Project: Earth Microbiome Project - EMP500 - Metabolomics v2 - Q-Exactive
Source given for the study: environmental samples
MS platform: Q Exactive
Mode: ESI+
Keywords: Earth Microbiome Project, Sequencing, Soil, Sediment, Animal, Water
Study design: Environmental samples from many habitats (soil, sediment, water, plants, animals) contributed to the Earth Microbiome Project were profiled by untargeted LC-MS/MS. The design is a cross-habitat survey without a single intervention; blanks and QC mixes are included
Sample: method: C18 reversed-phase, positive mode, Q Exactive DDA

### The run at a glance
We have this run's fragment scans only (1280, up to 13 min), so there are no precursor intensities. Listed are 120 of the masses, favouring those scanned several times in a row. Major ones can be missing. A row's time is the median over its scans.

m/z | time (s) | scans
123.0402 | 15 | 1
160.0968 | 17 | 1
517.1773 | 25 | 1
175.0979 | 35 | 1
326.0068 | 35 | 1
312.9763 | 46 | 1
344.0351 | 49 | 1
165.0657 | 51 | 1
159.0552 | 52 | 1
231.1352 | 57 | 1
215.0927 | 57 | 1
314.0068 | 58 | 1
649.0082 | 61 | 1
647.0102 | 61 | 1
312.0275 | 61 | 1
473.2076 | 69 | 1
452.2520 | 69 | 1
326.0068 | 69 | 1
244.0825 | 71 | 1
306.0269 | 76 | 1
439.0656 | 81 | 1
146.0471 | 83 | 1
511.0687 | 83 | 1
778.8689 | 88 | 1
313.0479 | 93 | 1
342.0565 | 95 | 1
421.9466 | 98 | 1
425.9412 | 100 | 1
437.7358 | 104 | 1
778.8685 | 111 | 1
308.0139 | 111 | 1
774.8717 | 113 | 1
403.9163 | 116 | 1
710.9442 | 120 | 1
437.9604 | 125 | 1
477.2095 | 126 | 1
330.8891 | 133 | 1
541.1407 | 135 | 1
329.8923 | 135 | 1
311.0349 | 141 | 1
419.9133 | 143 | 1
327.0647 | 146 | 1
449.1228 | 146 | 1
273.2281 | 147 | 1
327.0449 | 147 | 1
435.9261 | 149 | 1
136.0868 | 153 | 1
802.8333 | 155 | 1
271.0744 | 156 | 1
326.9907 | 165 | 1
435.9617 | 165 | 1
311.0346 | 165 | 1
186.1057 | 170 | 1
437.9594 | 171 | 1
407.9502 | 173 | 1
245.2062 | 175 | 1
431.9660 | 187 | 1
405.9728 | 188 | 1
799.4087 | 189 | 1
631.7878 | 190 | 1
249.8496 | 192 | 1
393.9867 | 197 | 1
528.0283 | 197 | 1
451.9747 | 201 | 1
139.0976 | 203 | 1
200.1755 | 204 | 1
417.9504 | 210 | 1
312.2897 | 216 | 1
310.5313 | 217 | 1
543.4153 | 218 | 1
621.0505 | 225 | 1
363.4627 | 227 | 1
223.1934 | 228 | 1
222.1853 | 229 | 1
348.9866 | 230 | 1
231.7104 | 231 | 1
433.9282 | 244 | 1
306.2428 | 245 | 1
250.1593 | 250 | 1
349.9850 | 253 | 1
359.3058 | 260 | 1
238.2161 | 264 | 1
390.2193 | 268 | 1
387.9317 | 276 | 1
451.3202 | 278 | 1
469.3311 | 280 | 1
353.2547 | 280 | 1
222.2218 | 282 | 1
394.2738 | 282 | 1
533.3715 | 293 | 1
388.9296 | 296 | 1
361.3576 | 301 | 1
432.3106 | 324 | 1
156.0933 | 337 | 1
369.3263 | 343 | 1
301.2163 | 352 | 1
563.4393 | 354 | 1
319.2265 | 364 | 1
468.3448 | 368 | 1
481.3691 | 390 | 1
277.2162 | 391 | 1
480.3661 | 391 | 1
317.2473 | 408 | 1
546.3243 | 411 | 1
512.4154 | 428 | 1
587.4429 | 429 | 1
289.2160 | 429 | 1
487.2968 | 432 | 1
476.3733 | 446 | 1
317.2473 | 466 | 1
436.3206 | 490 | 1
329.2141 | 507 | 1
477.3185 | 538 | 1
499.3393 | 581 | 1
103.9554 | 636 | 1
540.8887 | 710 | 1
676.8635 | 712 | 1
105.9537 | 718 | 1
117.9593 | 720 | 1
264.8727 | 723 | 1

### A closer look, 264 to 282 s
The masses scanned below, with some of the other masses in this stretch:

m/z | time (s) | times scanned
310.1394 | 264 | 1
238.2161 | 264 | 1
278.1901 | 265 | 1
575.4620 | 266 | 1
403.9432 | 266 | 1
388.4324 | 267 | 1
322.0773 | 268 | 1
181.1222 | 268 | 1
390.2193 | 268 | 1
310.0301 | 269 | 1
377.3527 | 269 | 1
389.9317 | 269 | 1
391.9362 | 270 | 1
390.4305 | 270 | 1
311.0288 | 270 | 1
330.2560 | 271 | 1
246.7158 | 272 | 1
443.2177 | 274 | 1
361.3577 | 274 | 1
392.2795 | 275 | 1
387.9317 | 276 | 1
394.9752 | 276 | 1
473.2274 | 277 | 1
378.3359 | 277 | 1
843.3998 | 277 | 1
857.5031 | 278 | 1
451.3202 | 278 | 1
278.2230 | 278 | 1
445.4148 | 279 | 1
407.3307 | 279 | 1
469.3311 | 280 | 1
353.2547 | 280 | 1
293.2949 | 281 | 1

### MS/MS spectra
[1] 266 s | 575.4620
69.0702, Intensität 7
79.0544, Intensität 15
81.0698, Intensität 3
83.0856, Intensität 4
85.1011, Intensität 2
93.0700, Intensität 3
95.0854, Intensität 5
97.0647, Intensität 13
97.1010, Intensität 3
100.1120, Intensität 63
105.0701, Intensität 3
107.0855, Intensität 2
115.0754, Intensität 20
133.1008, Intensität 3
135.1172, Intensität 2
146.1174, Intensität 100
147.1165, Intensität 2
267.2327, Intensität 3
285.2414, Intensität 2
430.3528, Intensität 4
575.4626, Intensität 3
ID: Small ions: 146.1174 C7H16NO2+, 115.0754 C6H11O2+, 100.1120 C6H14N+, 97.0647 C6H9O+, 79.0544 C6H7+, 69.0702 C5H9+. Candidate ion formulas, none certain: C31H63N2O7+, score 0.43.

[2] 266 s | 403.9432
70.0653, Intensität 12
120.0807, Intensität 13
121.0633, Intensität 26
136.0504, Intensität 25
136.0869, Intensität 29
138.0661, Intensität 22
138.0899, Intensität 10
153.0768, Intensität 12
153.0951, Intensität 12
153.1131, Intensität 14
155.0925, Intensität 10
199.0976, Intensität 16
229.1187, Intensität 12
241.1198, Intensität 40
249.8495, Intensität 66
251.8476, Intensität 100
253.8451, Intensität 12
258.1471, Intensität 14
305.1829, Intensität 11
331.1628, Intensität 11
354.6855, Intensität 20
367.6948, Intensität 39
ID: Small ions: 155.0925 C6H11N4O+, 153.1131 C7H13N4+, 153.0768 C6H9N4O+, 138.0661 C6H8N3O+, 136.0869 C7H10N3+, 120.0807 C8H10N+, 70.0653 C4H8N+.

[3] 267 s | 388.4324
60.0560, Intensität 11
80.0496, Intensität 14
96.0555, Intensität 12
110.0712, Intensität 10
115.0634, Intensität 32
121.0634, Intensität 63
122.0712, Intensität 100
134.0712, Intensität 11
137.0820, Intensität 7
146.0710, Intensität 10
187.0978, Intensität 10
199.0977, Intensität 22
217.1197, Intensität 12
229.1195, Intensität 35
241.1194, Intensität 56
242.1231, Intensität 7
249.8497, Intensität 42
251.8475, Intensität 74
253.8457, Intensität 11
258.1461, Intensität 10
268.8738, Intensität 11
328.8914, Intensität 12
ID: Small ions: 146.0710 C8H8N3+, 137.0820 C6H9N4+, 134.0712 C7H8N3+, 122.0712 C6H8N3+, 110.0712 C5H8N3+, 96.0555 C4H6N3+, 80.0496 C5H6N+.

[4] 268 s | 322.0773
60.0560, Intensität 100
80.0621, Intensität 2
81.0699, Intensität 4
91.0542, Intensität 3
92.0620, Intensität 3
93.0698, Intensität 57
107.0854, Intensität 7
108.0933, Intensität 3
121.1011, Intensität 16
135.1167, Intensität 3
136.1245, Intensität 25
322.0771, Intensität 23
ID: Level 4: C15H16ClN3OS | [M+H]+.
Annotated peaks: 93.0698 C7H9+; 107.0854 C8H11+; 121.1011 C9H13+; 322.0771 precursor

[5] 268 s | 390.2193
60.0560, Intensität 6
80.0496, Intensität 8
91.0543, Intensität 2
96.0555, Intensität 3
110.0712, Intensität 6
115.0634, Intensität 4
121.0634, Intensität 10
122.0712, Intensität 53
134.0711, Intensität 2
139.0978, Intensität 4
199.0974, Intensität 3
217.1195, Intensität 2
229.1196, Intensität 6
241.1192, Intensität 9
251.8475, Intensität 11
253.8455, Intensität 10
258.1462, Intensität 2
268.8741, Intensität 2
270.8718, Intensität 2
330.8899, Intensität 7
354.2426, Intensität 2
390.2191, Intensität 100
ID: Small ions: 139.0978 C6H11N4+, 122.0712 C6H8N3+, 110.0712 C5H8N3+, 96.0555 C4H6N3+, 80.0496 C5H6N+.

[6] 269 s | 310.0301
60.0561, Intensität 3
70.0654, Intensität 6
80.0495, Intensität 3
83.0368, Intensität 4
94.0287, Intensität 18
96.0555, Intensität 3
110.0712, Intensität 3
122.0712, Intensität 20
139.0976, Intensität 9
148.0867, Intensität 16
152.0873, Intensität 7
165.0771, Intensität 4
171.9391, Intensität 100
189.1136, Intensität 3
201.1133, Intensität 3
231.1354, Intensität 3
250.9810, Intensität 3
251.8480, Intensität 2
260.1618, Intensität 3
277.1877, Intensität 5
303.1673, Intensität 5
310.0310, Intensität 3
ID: C11H13BrN5O+; most likely C11H12BrN5O as [M+H]+. No structure assigned. Estimated probability 0.93.
Annotated peaks: 70.0654 C4H8N+; 94.0287 C5H4NO+; 122.0712 C6H8N3+ (C5H5BrN2O lost); 139.0976 C6H11N4+ (C5H2BrNO lost); 148.0867 C8H10N3+ (C3H3BrN2O lost); 171.9391 C5H3BrNO+ (C6H10N4 lost); 310.0310 precursor
Ranked candidates for C11H12BrN5O [M+H]+: Nc1ncc(CC=CNC(=O)c2cc(Br)c[nH]2)[nH]1: 16%; N=c1[nH]cc(C=CCNC(=O)c2ccc(Br)[nH]2)[nH]1: 8%; NC1=NCC(=CC2CN=C(c3cc(Br)c[nH]3)O2)N1: 5%; not listed: 71%

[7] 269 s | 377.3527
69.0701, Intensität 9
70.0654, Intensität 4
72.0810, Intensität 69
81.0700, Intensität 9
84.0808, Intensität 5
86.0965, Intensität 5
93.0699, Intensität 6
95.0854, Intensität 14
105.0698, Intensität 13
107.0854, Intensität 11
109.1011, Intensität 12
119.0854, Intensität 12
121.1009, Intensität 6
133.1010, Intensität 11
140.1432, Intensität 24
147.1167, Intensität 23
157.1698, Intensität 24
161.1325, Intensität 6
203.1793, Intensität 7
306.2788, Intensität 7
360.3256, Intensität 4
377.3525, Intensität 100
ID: C24H45N2O+; most likely C24H44N2O as [M+H]+. No structure assigned. Estimated probability 0.94.
Annotated peaks: 69.0701 C5H9+; 70.0654 C4H8N+; 72.0810 C4H10N+; 81.0700 C6H9+; 84.0808 C5H10N+; 86.0965 C5H12N+; 93.0699 C7H9+; 95.0854 C7H11+; 105.0698 C8H9+; 107.0854 C8H11+; 109.1011 C8H13+; 119.0854 C9H11+; 121.1009 C9H13+; 133.1010 C10H13+; 140.1432 C9H18N+; 147.1167 C11H15+; 157.1698 C9H21N2+; 161.1325 C12H17+; 203.1793 C15H23+ (C9H22N2O lost); 306.2788 C20H36NO+ (C4H9N lost); 360.3256 C24H42NO+ (NH3 lost); 377.3525 precursor

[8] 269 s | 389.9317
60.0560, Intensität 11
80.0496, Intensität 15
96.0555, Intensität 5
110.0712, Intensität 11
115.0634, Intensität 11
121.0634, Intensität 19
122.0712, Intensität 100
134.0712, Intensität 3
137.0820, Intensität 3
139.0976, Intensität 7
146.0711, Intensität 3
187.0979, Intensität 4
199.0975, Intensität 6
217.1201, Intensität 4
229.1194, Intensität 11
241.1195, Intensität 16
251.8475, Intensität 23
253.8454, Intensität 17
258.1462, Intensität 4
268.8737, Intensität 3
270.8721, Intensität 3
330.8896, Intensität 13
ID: Small ions: 139.0976 C6H11N4+, 122.0712 C6H8N3+, 110.0712 C5H8N3+, 96.0555 C4H6N3+, 80.0496 C5H6N+.

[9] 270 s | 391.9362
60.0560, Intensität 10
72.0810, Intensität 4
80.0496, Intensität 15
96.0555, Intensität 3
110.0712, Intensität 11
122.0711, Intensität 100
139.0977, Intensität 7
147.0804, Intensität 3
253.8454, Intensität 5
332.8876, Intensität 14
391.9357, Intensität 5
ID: Small ions: 139.0977 C6H11N4+, 122.0711 C6H8N3+, 110.0712 C5H8N3+, 80.0496 C5H6N+.

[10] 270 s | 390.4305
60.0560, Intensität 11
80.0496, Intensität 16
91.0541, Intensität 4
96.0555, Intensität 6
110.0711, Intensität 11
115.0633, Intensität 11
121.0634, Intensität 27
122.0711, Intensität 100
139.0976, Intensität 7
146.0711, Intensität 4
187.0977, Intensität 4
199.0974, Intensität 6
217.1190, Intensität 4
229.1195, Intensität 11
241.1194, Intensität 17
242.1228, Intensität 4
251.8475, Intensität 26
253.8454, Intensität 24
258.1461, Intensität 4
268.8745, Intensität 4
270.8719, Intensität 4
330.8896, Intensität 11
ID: Small ions: 139.0976 C6H11N4+, 122.0711 C6H8N3+, 110.0711 C5H8N3+, 96.0555 C4H6N3+, 80.0496 C5H6N+.

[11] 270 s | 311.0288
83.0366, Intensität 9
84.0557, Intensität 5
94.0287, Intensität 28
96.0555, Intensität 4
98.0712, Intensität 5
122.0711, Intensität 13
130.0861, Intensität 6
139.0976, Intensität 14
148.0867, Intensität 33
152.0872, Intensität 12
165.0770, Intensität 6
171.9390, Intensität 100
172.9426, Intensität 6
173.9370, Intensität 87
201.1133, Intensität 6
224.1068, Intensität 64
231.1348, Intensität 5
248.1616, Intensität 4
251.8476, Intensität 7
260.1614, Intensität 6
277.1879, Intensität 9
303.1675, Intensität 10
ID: Small ions: 130.0861 C6H12NO2+, 94.0287 C5H4NO+.

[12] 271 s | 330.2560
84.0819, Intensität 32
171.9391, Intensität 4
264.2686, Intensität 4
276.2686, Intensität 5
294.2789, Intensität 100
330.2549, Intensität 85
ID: Ion formula probably C19H37ClNO+. Estimated probability 0.51.
Annotated peaks: 264.2686 C18H34N+ (CH3ClO lost); 276.2686 C19H34N+; 294.2789 C19H36NO+ (HCl lost); 330.2549 precursor
Ranked candidates for C19H36ClNO [M+H]+: N-(4-chloropentadecyl)-2-methylprop-2-enamide, C=C(C)C(=O)NCCCC(Cl)CCCCCCCCCCC: 20%; not listed: 80%

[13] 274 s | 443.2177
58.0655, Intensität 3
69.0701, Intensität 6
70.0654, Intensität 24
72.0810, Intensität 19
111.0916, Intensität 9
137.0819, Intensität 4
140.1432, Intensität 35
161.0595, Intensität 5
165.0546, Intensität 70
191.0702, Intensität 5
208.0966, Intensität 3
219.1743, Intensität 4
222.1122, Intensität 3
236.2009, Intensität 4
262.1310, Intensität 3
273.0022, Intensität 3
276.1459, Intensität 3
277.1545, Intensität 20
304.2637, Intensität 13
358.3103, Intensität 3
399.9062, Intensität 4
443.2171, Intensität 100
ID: Ion formula C24H31N2O6+; adduct and structure open. Estimated probability 0.95. Likely class: Benzodioxoles. This scan alone may not settle the call.
Annotated peaks: 58.0655 C3H8N+; 69.0701 C5H9+; 70.0654 C4H8N+; 72.0810 C4H10N+; 111.0916 C6H11N2+; 140.1432 C9H18N+; 161.0595 C10H9O2+; 165.0546 C9H9O3+; 191.0702 C11H11O3+; 208.0966 C11H14NO3+; 219.1743 C15H23O+; 222.1122 C12H16NO3+; 236.2009 C15H26NO+; 277.1545 C15H21N2O3+ (C9H10O3 lost); 443.2171 precursor

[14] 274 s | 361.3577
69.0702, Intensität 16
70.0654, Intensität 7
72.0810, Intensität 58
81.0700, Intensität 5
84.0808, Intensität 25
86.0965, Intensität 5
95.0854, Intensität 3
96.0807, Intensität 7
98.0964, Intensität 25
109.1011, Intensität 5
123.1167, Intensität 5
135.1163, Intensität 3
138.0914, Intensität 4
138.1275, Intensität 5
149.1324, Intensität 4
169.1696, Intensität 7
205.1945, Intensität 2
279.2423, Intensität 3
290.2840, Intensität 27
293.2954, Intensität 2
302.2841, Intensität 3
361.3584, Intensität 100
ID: C24H45N2+; most likely C24H44N2 as [M+H]+. No structure assigned. Estimated probability 0.93.
Annotated peaks: 69.0702 C5H9+; 70.0654 C4H8N+; 72.0810 C4H10N+; 81.0700 C6H9+; 84.0808 C5H10N+; 86.0965 C5H12N+; 95.0854 C7H11+; 96.0807 C6H10N+; 98.0964 C6H12N+; 109.1011 C8H13+; 123.1167 C9H15+; 135.1163 C10H15+; 138.1275 C9H16N+; 149.1324 C11H17+; 169.1696 C10H21N2+ (C14H24 lost); 205.1945 C15H25+ (C9H20N2 lost); 290.2840 C20H36N+ (C4H9N lost); 293.2954 C19H37N2+ (C5H8 lost); 302.2841 C21H36N+ (C3H9N lost); 361.3584 precursor

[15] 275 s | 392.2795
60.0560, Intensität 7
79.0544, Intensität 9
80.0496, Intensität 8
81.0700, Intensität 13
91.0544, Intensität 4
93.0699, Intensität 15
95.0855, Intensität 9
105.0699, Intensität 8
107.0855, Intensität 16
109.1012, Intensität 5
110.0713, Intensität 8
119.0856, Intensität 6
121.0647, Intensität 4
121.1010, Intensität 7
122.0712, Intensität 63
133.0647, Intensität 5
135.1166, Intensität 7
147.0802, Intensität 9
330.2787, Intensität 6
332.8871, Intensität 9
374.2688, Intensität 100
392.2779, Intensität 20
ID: Ion formula probably C23H38NO4+. This ion alone may not settle the call. Estimated probability 0.63.
Annotated peaks: 79.0544 C6H7+; 80.0496 C5H6N+; 81.0700 C6H9+; 91.0544 C7H7+; 93.0699 C7H9+; 95.0855 C7H11+; 105.0699 C8H9+; 107.0855 C8H11+; 109.1012 C8H13+; 119.0856 C9H11+; 121.1010 C9H13+; 133.0647 C9H9O+; 135.1166 C10H15+; 147.0802 C10H11O+; 330.2787 C22H36NO+ (CH2O3 lost); 374.2688 C23H36NO3+ (H2O lost); 392.2779 precursor

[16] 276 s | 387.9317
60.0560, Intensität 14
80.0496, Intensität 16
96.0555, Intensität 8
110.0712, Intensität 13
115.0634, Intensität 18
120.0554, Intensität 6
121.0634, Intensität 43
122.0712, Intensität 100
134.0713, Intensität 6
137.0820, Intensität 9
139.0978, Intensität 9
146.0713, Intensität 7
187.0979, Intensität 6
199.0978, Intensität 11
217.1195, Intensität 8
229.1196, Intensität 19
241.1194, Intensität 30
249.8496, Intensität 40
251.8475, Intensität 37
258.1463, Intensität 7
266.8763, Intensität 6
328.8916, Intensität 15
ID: Small ions: 146.0713 C8H8N3+, 139.0978 C6H11N4+, 137.0820 C6H9N4+, 134.0713 C7H8N3+, 122.0712 C6H8N3+, 120.0554 C6H6N3+, 110.0712 C5H8N3+, 96.0555 C4H6N3+, 80.0496 C5H6N+.

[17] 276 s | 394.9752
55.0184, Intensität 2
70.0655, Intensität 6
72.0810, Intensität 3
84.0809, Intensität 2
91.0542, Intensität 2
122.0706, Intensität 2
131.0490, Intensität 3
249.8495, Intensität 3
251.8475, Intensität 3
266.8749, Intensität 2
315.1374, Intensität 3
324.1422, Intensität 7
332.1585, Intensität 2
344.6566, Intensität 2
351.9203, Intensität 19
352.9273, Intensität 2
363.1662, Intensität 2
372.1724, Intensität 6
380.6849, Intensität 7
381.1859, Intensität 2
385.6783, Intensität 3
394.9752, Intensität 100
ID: Precursor loses C3H6 to 352.9273. Small ions: 91.0542 C7H7+, 84.0809 C5H10N+, 72.0810 C4H10N+, 70.0655 C4H8N+, 55.0184 C3H3O+.

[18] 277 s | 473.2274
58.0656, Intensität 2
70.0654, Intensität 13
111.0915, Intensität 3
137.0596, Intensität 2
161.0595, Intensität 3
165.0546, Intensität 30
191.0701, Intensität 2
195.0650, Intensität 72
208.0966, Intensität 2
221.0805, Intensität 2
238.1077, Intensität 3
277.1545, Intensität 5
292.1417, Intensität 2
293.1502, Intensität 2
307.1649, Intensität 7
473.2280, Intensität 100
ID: C25H33N2O7+; most likely C25H32N2O7 as [M+H]+. No structure assigned. Estimated probability 0.70.
Annotated peaks: 70.0654 C4H8N+; 165.0546 C9H9O3+; 195.0650 C10H11O4+; 277.1545 C15H21N2O3+ (C10H12O4 lost); 307.1649 C16H23N2O4+ (C9H10O3 lost); 473.2280 precursor

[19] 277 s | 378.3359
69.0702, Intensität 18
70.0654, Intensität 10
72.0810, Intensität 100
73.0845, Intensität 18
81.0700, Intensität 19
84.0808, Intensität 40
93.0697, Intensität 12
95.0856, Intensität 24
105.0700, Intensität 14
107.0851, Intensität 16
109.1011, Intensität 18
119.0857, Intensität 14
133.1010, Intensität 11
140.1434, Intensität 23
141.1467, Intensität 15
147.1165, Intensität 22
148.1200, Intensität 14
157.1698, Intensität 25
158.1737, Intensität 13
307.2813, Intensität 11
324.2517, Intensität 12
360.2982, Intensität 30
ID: Ion formula probably C24H44NO2+. Estimated probability 0.83.
Annotated peaks: 69.0702 C5H9+; 70.0654 C4H8N+; 72.0810 C4H10N+; 81.0700 C6H9+; 84.0808 C5H10N+; 93.0697 C7H9+; 95.0856 C7H11+; 105.0700 C8H9+; 107.0851 C8H11+; 109.1011 C8H13+; 119.0857 C9H11+; 133.1010 C10H13+; 140.1434 C9H18N+; 147.1165 C11H15+

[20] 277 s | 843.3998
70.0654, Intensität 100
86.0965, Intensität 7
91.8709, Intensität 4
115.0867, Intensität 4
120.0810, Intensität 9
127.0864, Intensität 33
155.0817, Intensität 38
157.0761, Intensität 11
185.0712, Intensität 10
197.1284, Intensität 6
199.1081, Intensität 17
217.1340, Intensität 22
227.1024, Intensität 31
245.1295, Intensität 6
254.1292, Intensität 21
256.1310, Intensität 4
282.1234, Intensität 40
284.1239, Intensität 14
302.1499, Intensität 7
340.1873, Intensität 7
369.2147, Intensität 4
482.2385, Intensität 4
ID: Small ions: 157.0761 C10H9N2+, 155.0817 C7H11N2O2+, 127.0864 C6H11N2O+, 120.0810 C8H10N+, 86.0965 C5H12N+, 70.0654 C4H8N+.

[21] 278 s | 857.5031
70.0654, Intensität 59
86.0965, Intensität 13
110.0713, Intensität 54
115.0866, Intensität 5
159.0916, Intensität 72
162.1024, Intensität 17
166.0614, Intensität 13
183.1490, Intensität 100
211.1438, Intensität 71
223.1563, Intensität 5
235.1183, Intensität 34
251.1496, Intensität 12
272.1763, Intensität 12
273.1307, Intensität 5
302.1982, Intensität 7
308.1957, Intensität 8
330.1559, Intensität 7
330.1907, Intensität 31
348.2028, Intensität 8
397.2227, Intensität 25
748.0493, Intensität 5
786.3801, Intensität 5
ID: Small ions: 162.1024 C9H12N3+, 159.0916 C10H11N2+, 110.0713 C5H8N3+, 86.0965 C5H12N+, 70.0654 C4H8N+.

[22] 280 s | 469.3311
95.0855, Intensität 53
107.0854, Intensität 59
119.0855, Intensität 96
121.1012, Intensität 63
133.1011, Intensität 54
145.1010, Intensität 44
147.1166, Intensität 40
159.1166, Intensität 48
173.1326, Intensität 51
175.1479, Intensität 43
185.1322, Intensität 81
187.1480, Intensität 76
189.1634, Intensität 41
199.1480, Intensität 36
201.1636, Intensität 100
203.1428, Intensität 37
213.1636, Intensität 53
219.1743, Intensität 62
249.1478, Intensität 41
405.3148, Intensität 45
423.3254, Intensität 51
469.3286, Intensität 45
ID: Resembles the [M+H-H2O]+ spectrum of Asiatic Acid (CC1CCC2(C(=O)O)CCC3(C)C(=CCC4C5(C)CC(O)C(O)C(C)(CO)C5CCC43C)C2C1C, m/z 471.3469); the precursor differs by -H2. Ion formula C30H45O4+. The formula is firmer than the structure.
Annotated peaks: 95.0855 C7H11+; 107.0854 C8H11+; 119.0855 C9H11+; 121.1012 C9H13+; 133.1011 C10H13+; 145.1010 C11H13+; 147.1166 C11H15+; 159.1166 C12H15+; 173.1326 C13H17+; 175.1479 C13H19+; 185.1322 C14H17+; 187.1480 C14H19+; 189.1634 C14H21+; 199.1480 C15H19+; 201.1636 C15H21+; 203.1428 C14H19O+; 213.1636 C16H21+; 219.1743 C15H23O+; 405.3148 C29H41O+ (CH2O2 + H2O lost); 423.3254 C29H43O2+ (CH2O2 lost); 469.3286 precursor

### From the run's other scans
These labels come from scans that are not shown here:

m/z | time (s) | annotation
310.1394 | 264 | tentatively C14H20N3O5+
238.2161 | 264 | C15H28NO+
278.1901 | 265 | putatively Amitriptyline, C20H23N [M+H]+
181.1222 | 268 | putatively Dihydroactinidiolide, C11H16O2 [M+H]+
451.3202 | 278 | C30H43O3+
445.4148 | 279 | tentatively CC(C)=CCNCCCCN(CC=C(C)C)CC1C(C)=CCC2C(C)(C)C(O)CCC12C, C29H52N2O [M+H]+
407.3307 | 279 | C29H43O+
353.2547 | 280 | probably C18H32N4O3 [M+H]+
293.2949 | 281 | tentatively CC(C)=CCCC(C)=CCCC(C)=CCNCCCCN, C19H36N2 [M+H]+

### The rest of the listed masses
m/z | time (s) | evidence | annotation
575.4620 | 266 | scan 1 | unassigned
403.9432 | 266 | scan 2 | unassigned
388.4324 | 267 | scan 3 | unassigned
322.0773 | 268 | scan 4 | probably C15H16ClN3OS [M+H]+
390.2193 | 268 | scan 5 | unassigned
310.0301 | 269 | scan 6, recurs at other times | probably C11H12BrN5O [M+H]+ (perhaps background, or a peak's tail)
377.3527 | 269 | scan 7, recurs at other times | probably C24H44N2O [M+H]+ (perhaps background, or a peak's tail)
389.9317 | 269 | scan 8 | unassigned
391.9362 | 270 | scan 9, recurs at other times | unassigned (perhaps background, or a peak's tail)
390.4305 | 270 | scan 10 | unassigned
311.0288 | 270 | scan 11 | unassigned
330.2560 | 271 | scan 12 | tentatively C19H37ClNO+
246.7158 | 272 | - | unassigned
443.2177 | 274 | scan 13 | probably C24H31N2O6+
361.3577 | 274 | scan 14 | probably C24H44N2 [M+H]+
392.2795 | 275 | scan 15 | tentatively C23H38NO4+
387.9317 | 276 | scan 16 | unassigned
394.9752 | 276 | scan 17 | unassigned
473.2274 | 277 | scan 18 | probably C25H32N2O7 [M+H]+
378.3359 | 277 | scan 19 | tentatively C24H44NO2+
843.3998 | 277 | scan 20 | unassigned
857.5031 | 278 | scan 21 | unassigned
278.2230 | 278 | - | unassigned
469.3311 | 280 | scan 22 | C30H45O4+